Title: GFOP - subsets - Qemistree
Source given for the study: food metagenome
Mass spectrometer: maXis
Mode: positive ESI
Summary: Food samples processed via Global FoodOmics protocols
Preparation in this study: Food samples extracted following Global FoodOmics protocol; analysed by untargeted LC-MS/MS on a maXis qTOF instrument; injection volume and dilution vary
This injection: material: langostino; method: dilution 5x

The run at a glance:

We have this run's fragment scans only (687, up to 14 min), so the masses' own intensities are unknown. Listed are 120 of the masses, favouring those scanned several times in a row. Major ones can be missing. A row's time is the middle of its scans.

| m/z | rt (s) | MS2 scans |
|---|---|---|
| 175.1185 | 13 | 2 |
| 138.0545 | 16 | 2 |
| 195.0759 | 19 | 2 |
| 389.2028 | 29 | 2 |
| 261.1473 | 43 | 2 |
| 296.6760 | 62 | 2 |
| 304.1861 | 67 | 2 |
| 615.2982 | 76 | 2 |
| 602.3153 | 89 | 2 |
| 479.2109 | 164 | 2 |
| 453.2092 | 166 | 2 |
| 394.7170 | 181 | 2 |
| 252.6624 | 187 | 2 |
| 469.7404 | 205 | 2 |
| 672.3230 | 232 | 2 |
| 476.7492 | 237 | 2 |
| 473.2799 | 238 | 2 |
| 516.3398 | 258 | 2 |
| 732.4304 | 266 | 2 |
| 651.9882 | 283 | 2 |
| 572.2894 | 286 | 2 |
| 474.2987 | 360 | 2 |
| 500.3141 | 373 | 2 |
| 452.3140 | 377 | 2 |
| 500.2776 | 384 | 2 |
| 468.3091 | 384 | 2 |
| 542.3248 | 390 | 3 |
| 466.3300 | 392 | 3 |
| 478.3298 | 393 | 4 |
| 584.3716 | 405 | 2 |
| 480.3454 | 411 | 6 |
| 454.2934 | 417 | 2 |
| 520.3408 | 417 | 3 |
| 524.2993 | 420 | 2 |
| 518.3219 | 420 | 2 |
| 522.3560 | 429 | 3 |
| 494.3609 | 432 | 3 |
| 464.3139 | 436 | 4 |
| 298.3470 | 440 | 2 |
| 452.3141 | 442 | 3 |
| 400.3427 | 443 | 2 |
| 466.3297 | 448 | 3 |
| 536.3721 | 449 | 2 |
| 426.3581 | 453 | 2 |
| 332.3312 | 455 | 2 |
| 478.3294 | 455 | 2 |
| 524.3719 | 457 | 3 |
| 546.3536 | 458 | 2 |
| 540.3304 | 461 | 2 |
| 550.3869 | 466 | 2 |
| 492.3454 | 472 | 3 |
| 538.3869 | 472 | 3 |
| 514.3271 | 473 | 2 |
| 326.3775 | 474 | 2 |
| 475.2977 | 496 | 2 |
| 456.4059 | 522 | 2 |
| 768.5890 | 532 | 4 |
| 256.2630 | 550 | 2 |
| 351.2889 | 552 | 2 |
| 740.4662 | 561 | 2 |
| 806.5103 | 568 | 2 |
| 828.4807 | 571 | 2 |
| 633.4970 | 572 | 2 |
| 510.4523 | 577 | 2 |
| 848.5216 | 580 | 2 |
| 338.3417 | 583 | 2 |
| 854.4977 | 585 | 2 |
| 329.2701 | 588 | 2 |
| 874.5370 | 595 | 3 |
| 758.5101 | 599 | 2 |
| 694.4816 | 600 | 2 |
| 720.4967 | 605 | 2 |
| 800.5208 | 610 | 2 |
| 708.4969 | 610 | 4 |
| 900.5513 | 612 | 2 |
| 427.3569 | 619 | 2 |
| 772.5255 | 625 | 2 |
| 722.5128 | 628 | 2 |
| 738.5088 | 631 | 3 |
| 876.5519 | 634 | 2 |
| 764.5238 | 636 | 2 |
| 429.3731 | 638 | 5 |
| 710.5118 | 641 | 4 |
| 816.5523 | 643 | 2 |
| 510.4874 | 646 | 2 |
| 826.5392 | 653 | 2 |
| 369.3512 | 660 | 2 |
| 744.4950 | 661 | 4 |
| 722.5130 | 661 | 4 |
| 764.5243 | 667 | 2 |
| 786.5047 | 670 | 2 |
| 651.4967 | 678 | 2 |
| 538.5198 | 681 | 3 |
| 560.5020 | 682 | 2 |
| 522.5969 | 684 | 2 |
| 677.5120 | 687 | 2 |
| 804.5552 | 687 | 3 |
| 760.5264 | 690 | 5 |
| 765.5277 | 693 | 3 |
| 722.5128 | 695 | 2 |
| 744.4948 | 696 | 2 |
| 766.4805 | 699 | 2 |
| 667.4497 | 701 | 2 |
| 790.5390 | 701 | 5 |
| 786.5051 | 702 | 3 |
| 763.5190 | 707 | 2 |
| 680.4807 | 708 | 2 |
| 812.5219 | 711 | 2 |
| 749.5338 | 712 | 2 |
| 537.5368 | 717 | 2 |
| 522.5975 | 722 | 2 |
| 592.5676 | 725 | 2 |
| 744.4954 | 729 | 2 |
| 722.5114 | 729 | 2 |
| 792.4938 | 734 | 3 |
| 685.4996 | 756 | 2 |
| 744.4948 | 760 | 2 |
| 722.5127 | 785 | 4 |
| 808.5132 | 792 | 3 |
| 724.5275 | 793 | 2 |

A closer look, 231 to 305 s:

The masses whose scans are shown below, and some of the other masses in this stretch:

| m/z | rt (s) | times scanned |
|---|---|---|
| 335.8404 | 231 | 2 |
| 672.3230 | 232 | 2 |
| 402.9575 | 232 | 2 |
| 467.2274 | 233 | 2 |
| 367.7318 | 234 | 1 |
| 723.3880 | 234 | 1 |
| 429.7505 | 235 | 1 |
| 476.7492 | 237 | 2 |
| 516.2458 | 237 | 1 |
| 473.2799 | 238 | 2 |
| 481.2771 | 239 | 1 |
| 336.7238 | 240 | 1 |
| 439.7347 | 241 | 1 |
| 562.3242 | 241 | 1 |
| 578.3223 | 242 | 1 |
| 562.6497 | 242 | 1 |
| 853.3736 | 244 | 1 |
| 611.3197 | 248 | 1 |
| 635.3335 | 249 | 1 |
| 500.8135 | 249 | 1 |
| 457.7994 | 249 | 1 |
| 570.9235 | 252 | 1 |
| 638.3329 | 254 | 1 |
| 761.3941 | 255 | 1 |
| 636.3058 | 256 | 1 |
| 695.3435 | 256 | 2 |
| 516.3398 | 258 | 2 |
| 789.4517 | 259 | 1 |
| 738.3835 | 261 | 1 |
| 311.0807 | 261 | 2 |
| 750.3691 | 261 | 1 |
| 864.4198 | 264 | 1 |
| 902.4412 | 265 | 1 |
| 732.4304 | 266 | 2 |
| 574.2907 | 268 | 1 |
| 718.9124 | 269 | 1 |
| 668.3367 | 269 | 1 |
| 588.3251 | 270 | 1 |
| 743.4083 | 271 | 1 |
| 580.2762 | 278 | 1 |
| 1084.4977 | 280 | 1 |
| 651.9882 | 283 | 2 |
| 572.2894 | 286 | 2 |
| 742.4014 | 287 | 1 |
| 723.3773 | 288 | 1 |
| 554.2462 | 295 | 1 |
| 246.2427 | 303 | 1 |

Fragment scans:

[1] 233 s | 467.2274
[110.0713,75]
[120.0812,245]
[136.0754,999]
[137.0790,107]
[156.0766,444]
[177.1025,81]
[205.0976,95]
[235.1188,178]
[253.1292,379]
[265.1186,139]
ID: Small ions: 156.0766 C6H10N3O2+, 120.0812 C8H10N+, 110.0713 C5H8N3+. Commonly read as 120.0812 (phenylalanine immonium), though other structures fit. No formula scored well. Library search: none.

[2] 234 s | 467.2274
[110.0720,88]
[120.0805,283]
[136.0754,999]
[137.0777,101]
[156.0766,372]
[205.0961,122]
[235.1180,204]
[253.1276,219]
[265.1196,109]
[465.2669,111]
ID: Small ions: 156.0766 C6H10N3O2+, 120.0805 C8H10N+. Commonly read as 120.0805 (phenylalanine immonium), though other structures fit. No formula scored well. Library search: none.

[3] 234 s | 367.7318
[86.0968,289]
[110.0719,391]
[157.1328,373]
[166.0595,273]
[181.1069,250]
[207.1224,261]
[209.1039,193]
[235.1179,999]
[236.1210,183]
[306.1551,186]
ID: Small ions: 86.0968 C5H12N+. Commonly read as 86.0968 (leucine or isoleucine immonium), though other structures fit. No formula scored well. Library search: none.

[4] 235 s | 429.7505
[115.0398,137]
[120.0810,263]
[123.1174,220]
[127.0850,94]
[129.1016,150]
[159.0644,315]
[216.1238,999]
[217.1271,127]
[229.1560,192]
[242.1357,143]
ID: Small ions: 123.1174 C9H15+, 120.0810 C8H10N+. Commonly read as 120.0810 (phenylalanine immonium), though other structures fit. No formula scored well. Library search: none.

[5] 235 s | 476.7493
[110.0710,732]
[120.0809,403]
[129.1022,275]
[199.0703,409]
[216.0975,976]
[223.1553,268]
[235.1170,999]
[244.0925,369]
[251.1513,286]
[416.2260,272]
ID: Small ions: 129.1022 C6H13N2O+, 120.0809 C8H10N+, 110.0710 C5H8N3+. Commonly read as 120.0809 (phenylalanine immonium), 110.0710 (histidine immonium), though other structures fit. No formula scored well. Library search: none.

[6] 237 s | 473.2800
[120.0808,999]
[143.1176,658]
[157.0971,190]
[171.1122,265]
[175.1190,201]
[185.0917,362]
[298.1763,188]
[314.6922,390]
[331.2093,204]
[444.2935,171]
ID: Small ions: 157.0971 C7H13N2O2+, 120.0808 C8H10N+. Commonly read as 120.0808 (phenylalanine immonium), though other structures fit. No formula scored well. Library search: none.

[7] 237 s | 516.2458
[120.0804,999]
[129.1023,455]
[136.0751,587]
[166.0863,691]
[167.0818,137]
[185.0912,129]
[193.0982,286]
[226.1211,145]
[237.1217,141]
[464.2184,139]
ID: Tentative composition C25H34N5O7+. (p = 0.56).
Assigned peaks: m/z 120.0804 C8H10N+; m/z 129.1023 C6H13N2O+; m/z 136.0751 C8H10NO+; m/z 166.0863 C9H12NO2+; m/z 167.0818 C8H11N2O2+; m/z 185.0912 C8H13N2O3+; m/z 226.1211 C13H14N4+•

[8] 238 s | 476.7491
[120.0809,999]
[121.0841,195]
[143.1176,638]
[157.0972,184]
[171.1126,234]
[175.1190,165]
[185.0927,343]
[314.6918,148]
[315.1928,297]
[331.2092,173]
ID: Small ions: 157.0972 C7H13N2O2+, 120.0809 C8H10N+. Commonly read as 120.0809 (phenylalanine immonium), though other structures fit. No formula scored well. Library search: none.

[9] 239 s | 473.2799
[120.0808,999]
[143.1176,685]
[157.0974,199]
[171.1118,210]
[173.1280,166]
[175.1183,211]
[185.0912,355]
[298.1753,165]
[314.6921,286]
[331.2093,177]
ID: Small ions: 157.0974 C7H13N2O2+, 120.0808 C8H10N+. Commonly read as 120.0808 (phenylalanine immonium), though other structures fit. No formula scored well. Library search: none.

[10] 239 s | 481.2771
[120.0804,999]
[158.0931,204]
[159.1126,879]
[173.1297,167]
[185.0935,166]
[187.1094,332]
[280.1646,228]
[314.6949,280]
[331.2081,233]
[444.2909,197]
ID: Small ions: 120.0804 C8H10N+. Commonly read as 120.0804 (phenylalanine immonium), though other structures fit. No formula scored well. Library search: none.

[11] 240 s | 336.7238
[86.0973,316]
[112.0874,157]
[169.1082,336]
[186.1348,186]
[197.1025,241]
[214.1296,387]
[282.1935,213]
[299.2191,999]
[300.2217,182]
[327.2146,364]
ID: No formula scored well. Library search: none.

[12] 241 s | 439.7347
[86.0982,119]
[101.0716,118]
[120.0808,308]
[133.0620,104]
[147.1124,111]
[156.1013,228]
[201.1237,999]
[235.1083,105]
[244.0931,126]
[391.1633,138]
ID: Small ions: 147.1124 C6H15N2O2+, 120.0808 C8H10N+, 101.0716 C4H9N2O+. Commonly read as 120.0808 (phenylalanine immonium), though other structures fit. No formula scored well. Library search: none.

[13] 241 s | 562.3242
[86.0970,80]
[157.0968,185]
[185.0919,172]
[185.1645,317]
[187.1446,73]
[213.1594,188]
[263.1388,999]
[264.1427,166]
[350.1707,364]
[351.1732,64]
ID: Small ions: 86.0970 C5H12N+. No formula scored well. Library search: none.

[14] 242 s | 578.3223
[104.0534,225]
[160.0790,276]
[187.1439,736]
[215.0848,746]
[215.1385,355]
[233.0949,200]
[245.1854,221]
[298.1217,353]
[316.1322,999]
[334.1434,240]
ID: Tentative composition C25H48N5O8S+. (p = 0.76).
Possible structures for C25H47N5O8S [M+H]+ (probability): CCC(C)C(NC(=O)C(CC(C)C)NC(=O)C(NC(=O)C(NC(=O)C(N)CCSC)C(C)O)C(C)O)C(=O)O (in silico), p=0.12; CCC(C)C(N)C(=O)NC(C(=O)NC(CCSC)C(=O)NC(C(=O)NC(CC(C)C)C(=O)O)C(C)O)C(C)O (in silico), p=0.06; not listed, p=0.82
Assigned peaks: m/z 104.0534 C4H10NS+; m/z 160.0790 C7H14NOS+; m/z 187.1439 C9H19N2O2+; m/z 215.1385 C10H19N2O3+; m/z 245.1854 C12H25N2O3+; m/z 334.1434 C13H24N3O5S+

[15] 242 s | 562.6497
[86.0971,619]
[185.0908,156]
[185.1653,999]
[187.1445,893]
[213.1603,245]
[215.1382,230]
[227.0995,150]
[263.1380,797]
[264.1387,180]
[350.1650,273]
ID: Small ions: 86.0971 C5H12N+. Commonly read as 86.0971 (leucine or isoleucine immonium), though other structures fit. No formula scored well. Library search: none.

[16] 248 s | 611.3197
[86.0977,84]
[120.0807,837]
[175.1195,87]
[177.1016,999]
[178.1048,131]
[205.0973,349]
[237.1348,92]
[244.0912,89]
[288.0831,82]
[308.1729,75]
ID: Likely formula C31H42N6O7 ([M+H]+, ion C31H43N6O7+). (p = 0.75).
Assigned peaks: m/z 120.0807 C8H10N+; m/z 175.1195 C6H15N4O2+; m/z 177.1016 C10H13N2O+; m/z 205.0973 C11H13N2O2+; m/z 237.1348 C11H17N4O2+; m/z 288.0831 C10H14N3O7+

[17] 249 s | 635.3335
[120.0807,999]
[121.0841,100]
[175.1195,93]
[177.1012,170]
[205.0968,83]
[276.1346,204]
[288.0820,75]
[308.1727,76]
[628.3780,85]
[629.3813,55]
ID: Small ions: 120.0807 C8H10N+. Commonly read as 120.0807 (phenylalanine immonium), though other structures fit. No formula scored well. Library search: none.

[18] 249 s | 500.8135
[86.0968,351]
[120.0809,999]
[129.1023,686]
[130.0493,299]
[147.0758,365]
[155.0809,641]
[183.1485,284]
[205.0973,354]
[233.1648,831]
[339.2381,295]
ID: Small ions: 147.0758 C5H11N2O3+, 130.0493 C5H8NO3+, 129.1023 C6H13N2O+, 120.0809 C8H10N+, 86.0968 C5H12N+. Commonly read as 120.0809 (phenylalanine immonium), 86.0968 (leucine or isoleucine immonium), though other structures fit. No formula scored well. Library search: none.

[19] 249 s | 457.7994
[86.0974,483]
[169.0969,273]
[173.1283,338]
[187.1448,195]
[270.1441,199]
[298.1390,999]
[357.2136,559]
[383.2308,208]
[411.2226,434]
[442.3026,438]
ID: No formula scored well. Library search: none.

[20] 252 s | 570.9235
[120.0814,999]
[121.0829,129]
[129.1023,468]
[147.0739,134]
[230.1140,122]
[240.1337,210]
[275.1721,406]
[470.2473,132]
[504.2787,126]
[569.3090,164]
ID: Small ions: 129.1023 C6H13N2O+, 120.0814 C8H10N+. Commonly read as 120.0814 (phenylalanine immonium), though other structures fit. No formula scored well. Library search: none.

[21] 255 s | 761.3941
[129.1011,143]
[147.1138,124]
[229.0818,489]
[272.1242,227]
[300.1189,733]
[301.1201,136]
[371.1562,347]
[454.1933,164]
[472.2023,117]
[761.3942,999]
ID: No formula scored well. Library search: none.

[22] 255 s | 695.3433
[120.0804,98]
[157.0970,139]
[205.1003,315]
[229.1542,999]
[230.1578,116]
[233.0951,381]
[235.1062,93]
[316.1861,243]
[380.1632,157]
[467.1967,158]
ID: Small ions: 157.0970 C7H13N2O2+, 120.0804 C8H10N+. No formula scored well. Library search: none.

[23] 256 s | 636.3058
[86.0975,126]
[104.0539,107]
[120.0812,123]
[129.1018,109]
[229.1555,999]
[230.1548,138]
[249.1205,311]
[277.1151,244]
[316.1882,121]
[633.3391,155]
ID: Small ions: 120.0812 C8H10N+. No formula scored well. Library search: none.

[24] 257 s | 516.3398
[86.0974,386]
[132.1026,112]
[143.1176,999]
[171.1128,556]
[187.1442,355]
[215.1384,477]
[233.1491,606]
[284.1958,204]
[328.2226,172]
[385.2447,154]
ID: Likely formula C24H45N5O7 ([M+H]+, ion C24H46N5O7+). (p = 0.96). Class: Carboxylic acids and derivatives.
Assigned peaks: m/z 86.0974 C5H12N+; m/z 132.1026 C6H14NO2+; m/z 143.1176 C7H15N2O+; m/z 171.1128 C8H15N2O2+; m/z 187.1442 C9H19N2O2+; m/z 215.1384 C10H19N2O3+; m/z 233.1491 C10H21N2O4+; m/z 284.1958 C14H26N3O3+; m/z 328.2226 C16H30N3O4+; m/z 385.2447 C18H33N4O5+

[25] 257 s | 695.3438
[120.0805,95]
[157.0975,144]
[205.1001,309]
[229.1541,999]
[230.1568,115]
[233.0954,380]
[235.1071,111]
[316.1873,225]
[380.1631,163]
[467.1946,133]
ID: Small ions: 157.0975 C7H13N2O2+, 120.0805 C8H10N+. No formula scored well. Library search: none.

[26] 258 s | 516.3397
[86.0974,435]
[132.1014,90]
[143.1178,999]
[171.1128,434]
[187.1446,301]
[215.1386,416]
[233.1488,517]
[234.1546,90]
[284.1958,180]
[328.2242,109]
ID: Likely formula C24H45N5O7 ([M+H]+, ion C24H46N5O7+). (p = 0.96). Class: Carboxylic acids and derivatives.
Assigned peaks: m/z 132.1014 C6H14NO2+; m/z 143.1178 C7H15N2O+; m/z 171.1128 C8H15N2O2+; m/z 187.1446 C9H19N2O2+; m/z 215.1386 C10H19N2O3+; m/z 233.1488 C10H21N2O4+; m/z 284.1958 C14H26N3O3+

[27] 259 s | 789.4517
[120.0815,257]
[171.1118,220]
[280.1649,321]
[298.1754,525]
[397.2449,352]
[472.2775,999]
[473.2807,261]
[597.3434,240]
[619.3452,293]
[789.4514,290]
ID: Likely formula C38H60N8O10 ([M+H]+, ion C38H61N8O10+). (p = 0.96). Class: Polypeptides.
Assigned peaks: m/z 120.0815 C8H10N+; m/z 171.1118 C8H15N2O2+; m/z 280.1649 C14H22N3O3+; m/z 298.1754 C14H24N3O4+; m/z 472.2775 C21H38N5O7+; m/z 789.4514 C38H61N8O10+ precursor

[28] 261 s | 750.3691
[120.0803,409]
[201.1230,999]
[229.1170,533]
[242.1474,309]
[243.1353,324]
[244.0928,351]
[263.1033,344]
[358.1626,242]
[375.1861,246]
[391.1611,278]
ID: Tentative composition C34H52N7O12+. (p = 0.54).
Assigned peaks: m/z 120.0803 C8H10N+; m/z 201.1230 C9H17N2O3+; m/z 229.1170 C8H15N5O3+•; m/z 242.1474 C9H18N6O2+•; m/z 243.1353 C12H15N6+; m/z 244.0928 C9H14N3O5+; m/z 358.1626 C16H20N7O3+

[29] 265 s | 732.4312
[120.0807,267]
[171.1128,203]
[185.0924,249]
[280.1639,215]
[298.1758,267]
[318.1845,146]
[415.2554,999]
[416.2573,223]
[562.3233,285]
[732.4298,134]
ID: Likely formula C36H57N7O9 ([M+H]+, ion C36H58N7O9+). (p = 0.92).
Assigned peaks: m/z 120.0807 C8H10N+; m/z 171.1128 C8H15N2O2+; m/z 185.0924 C8H13N2O3+; m/z 298.1758 C14H24N3O4+; m/z 318.1845 C22H24NO+; m/z 415.2554 C19H35N4O6+; m/z 562.3233 C28H44N5O7+; m/z 732.4298 C36H58N7O9+ precursor

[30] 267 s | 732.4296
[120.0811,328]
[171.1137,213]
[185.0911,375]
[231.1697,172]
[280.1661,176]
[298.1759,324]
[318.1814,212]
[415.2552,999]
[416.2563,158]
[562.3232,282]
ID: Likely formula C36H57N7O9 ([M+H]+, ion C36H58N7O9+). (p = 0.92).
Assigned peaks: m/z 120.0811 C8H10N+; m/z 171.1137 C8H15N2O2+; m/z 185.0911 C8H13N2O3+; m/z 231.1697 C11H23N2O3+; m/z 280.1661 C14H22N3O3+; m/z 298.1759 C14H24N3O4+; m/z 318.1814 C17H24N3O3+; m/z 415.2552 C19H35N4O6+; m/z 562.3232 C28H44N5O7+

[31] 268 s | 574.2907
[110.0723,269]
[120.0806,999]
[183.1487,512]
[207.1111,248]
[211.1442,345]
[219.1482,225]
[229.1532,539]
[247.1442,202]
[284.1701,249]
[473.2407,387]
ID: Small ions: 120.0806 C8H10N+. Commonly read as 120.0806 (phenylalanine immonium), though other structures fit. No formula scored well. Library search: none.

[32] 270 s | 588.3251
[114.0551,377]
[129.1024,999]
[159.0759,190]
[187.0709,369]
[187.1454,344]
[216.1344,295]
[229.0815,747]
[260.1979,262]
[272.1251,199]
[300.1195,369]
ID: Small ions: 159.0759 C6H11N2O3+, 129.1024 C6H13N2O+, 114.0551 C5H8NO2+. No formula scored well. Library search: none.

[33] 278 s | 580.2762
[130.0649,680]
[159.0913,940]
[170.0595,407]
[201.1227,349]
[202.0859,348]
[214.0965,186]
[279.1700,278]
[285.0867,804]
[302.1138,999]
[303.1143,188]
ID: Likely formula C30H37N5O7 ([M+H]+, ion C30H38N5O7+). (p = 0.99).
Possible structures for C30H37N5O7 [M+H]+ (probability): CC(C)CC(NC(=O)C(CC(=O)O)NC(=O)C(N)Cc1c[nH]c2ccccc12)C(=O)NC(Cc1ccccc1)C(=O)O (in silico), p=0.14; CCC(C)C(NC(=O)C(CC(=O)O)NC(=O)C(N)Cc1c[nH]c2ccccc12)C(=O)NC(Cc1ccccc1)C(=O)O (in silico), p=0.08; not listed, p=0.78
Assigned peaks: m/z 130.0649 C9H8N+; m/z 159.0913 C10H11N2+; m/z 170.0595 C11H8NO+; m/z 201.1227 C9H17N2O3+; m/z 202.0859 C12H12NO2+; m/z 214.0965 C12H12N3O+; m/z 279.1700 C15H23N2O3+; m/z 285.0867 C15H13N2O4+; m/z 302.1138 C15H16N3O4+

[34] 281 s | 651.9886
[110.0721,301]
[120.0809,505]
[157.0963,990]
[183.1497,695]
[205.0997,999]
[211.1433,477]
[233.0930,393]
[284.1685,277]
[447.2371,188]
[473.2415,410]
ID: Small ions: 120.0809 C8H10N+. Commonly read as 120.0809 (phenylalanine immonium), though other structures fit. No formula scored well. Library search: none.

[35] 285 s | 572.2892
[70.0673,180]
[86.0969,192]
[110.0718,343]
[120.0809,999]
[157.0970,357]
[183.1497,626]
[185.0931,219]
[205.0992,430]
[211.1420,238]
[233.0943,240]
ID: Small ions: 157.0970 C7H13N2O2+, 120.0809 C8H10N+, 86.0969 C5H12N+. Commonly read as 120.0809 (phenylalanine immonium), 86.0969 (leucine or isoleucine immonium), though other structures fit. No formula scored well. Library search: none.

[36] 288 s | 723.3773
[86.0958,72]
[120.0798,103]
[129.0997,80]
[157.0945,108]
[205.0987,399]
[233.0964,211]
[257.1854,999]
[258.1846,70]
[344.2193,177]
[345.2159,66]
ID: Best formula C40H47FN8O4 as [M+H]+; not identified further.
Assigned peaks: m/z 86.0958 C5H12N+; m/z 120.0798 C8H10N+; m/z 205.0987 C8H14FN2O3+

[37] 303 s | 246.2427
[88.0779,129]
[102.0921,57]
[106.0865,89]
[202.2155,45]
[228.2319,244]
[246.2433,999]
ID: Ion formula C14H32NO2+; adduct and structure open. (p = 1.00).
Assigned peaks: m/z 202.2155 C12H28NO+; m/z 228.2319 C14H30NO+; m/z 246.2433 C14H32NO2+ precursor

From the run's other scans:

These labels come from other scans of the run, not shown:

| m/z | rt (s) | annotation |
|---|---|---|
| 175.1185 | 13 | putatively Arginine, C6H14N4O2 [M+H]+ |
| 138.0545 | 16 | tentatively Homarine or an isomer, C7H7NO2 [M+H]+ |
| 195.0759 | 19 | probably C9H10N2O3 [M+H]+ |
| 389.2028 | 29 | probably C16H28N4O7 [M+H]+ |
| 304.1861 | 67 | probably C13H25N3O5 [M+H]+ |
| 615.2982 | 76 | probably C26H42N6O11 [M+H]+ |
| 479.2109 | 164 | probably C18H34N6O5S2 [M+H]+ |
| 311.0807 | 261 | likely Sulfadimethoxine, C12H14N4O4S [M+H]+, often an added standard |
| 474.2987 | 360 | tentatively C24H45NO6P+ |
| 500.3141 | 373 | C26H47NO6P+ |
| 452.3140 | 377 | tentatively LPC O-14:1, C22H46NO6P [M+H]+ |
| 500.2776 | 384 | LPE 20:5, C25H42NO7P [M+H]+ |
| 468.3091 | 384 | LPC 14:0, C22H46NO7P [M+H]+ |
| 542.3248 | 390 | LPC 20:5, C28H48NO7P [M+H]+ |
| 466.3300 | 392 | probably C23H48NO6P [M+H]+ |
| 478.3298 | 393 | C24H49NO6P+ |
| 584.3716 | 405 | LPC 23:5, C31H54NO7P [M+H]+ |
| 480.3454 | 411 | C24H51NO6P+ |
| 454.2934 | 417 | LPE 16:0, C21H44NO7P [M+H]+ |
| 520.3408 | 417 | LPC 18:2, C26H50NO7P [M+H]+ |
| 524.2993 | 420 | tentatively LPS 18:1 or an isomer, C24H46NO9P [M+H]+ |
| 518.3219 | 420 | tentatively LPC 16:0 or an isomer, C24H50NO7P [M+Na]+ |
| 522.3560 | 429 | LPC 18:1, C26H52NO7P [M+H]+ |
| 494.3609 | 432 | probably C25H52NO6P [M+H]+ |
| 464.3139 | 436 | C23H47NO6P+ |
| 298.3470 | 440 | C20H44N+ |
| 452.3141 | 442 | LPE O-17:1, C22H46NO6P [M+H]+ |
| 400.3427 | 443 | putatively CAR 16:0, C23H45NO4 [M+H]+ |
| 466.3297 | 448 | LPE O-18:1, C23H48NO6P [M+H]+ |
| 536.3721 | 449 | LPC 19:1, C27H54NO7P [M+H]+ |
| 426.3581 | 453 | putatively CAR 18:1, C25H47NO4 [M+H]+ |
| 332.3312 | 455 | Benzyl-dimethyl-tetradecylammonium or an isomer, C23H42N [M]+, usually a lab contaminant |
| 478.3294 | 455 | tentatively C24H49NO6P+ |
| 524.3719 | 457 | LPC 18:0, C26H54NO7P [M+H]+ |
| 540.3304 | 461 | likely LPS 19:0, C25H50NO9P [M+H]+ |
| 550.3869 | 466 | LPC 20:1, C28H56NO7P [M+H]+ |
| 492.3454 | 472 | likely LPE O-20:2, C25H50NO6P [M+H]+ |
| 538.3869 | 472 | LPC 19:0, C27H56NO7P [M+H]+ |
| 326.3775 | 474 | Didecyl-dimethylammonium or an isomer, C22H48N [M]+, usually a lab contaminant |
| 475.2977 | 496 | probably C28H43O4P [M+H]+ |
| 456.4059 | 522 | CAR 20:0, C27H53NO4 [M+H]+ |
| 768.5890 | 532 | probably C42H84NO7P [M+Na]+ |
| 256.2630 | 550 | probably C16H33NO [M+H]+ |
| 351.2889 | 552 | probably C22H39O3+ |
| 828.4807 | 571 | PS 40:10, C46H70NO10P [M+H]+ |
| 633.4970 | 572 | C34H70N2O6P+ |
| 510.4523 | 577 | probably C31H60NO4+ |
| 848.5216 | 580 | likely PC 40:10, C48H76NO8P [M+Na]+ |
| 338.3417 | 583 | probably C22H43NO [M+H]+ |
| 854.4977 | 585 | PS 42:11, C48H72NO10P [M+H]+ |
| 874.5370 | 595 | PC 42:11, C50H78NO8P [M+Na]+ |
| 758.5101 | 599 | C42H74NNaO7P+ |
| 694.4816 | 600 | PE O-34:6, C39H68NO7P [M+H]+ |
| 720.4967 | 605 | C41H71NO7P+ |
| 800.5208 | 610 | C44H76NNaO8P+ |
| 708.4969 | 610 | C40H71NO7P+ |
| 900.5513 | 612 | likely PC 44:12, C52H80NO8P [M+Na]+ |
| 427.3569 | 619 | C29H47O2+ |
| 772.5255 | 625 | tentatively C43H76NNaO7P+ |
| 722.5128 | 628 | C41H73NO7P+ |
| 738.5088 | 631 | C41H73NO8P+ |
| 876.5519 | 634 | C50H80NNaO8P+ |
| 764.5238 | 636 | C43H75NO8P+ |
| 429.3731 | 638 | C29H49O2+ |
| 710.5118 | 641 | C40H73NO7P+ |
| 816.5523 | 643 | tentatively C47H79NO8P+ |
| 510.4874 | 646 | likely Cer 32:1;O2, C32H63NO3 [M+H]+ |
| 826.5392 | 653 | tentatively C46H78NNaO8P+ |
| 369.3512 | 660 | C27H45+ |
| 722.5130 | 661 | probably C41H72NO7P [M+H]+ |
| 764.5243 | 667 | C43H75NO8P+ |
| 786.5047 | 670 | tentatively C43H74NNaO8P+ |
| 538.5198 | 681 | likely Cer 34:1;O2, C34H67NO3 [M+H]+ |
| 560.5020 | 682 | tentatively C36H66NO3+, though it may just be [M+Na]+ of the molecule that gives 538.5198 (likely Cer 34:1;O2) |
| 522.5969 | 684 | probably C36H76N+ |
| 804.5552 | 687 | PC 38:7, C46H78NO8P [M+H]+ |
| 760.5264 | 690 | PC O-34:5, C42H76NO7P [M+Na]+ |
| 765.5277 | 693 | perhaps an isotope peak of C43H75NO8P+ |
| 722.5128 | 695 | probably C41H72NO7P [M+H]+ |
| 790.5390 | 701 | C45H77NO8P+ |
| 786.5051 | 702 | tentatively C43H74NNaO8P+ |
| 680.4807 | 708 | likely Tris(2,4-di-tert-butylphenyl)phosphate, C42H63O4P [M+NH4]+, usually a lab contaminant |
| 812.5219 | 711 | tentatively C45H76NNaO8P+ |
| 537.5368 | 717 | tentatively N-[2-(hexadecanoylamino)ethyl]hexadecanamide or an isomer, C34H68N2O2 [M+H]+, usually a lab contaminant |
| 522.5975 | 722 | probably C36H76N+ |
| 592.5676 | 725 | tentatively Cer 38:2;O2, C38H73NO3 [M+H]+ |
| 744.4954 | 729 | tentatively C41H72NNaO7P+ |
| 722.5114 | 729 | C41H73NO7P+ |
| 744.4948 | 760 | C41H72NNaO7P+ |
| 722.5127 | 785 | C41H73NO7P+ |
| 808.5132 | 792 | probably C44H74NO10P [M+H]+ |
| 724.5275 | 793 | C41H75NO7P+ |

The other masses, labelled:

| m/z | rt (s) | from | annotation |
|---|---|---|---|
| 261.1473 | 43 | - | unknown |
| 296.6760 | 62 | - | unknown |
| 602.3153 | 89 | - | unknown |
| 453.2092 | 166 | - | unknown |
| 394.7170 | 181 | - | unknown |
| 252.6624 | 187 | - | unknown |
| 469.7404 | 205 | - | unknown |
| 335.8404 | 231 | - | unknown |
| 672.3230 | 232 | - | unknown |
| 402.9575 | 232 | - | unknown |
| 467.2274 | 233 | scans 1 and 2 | unknown |
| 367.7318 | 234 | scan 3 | unknown |
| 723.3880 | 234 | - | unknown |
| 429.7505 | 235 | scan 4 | unknown |
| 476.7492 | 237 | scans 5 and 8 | unknown |
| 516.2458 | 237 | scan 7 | tentatively C25H34N5O7+ |
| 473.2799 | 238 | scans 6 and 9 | unknown |
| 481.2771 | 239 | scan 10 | unknown |
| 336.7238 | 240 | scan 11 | unknown |
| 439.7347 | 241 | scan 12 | unknown |
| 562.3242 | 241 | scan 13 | unknown |
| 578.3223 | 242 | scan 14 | tentatively C25H48N5O8S+ |
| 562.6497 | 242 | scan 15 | unknown |
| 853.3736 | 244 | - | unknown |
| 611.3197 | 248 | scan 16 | probably C31H42N6O7 [M+H]+ |
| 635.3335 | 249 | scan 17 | unknown |
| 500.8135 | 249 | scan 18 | unknown |
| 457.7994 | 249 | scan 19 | unknown |
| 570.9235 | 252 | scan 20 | unknown |
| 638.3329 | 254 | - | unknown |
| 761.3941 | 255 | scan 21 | unknown |
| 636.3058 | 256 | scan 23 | unknown |
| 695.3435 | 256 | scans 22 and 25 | unknown |
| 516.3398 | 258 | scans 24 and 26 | probably C24H45N5O7 [M+H]+ |
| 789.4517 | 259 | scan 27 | probably C38H60N8O10 [M+H]+ |
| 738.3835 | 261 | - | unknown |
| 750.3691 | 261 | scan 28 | tentatively C34H52N7O12+ |
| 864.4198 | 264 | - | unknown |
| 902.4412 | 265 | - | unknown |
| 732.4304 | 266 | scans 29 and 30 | probably C36H57N7O9 [M+H]+ |
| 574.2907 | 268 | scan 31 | unknown |
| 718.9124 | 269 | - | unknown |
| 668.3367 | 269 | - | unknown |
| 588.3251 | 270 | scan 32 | unknown |
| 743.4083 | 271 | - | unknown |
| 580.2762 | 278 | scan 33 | probably C30H37N5O7 [M+H]+ |
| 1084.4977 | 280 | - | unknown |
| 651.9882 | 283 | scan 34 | unknown |
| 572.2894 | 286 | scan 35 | unknown |
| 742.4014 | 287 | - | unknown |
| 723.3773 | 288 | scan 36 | probably C40H47FN8O4 [M+H]+ |
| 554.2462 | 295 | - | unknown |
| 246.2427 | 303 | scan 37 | C14H32NO2+ |
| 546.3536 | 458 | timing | probably [M+Na]+ of the molecule that gives 524.3719 (LPC 18:0) |
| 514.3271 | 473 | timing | probably [M+Na]+ of the molecule that gives 492.3454 (likely LPE O-20:2) |
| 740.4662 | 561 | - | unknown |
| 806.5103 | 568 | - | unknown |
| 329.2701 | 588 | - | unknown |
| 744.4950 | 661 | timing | probably [M+Na]+ of the molecule that gives 722.5130 (C41H72NO7P) |
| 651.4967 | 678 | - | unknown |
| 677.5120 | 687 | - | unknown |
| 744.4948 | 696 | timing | probably [M+Na]+ of the molecule that gives 722.5128 (C41H72NO7P) |
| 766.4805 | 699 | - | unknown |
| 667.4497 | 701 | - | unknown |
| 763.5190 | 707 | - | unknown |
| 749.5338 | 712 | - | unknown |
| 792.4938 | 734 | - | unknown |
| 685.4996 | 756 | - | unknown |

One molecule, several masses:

- At 457 s, 2 masses probably come from one molecule, LPC 18:0 (C26H54NO7P): 524.3719 [M+H]+ and 546.3536 [M+Na]+.
- At 472 s, 2 masses probably come from one molecule, likely LPE O-20:2 (C25H50NO6P): 492.3454 [M+H]+ and 514.3271 [M+Na]+.
- At 661 s, 2 masses probably come from one molecule, C41H72NO7P: 722.5130 [M+H]+ and 744.4950 [M+Na]+.
- At 695 s, 2 masses probably come from one molecule, C41H72NO7P: 722.5128 [M+H]+ and 744.4948 [M+Na]+.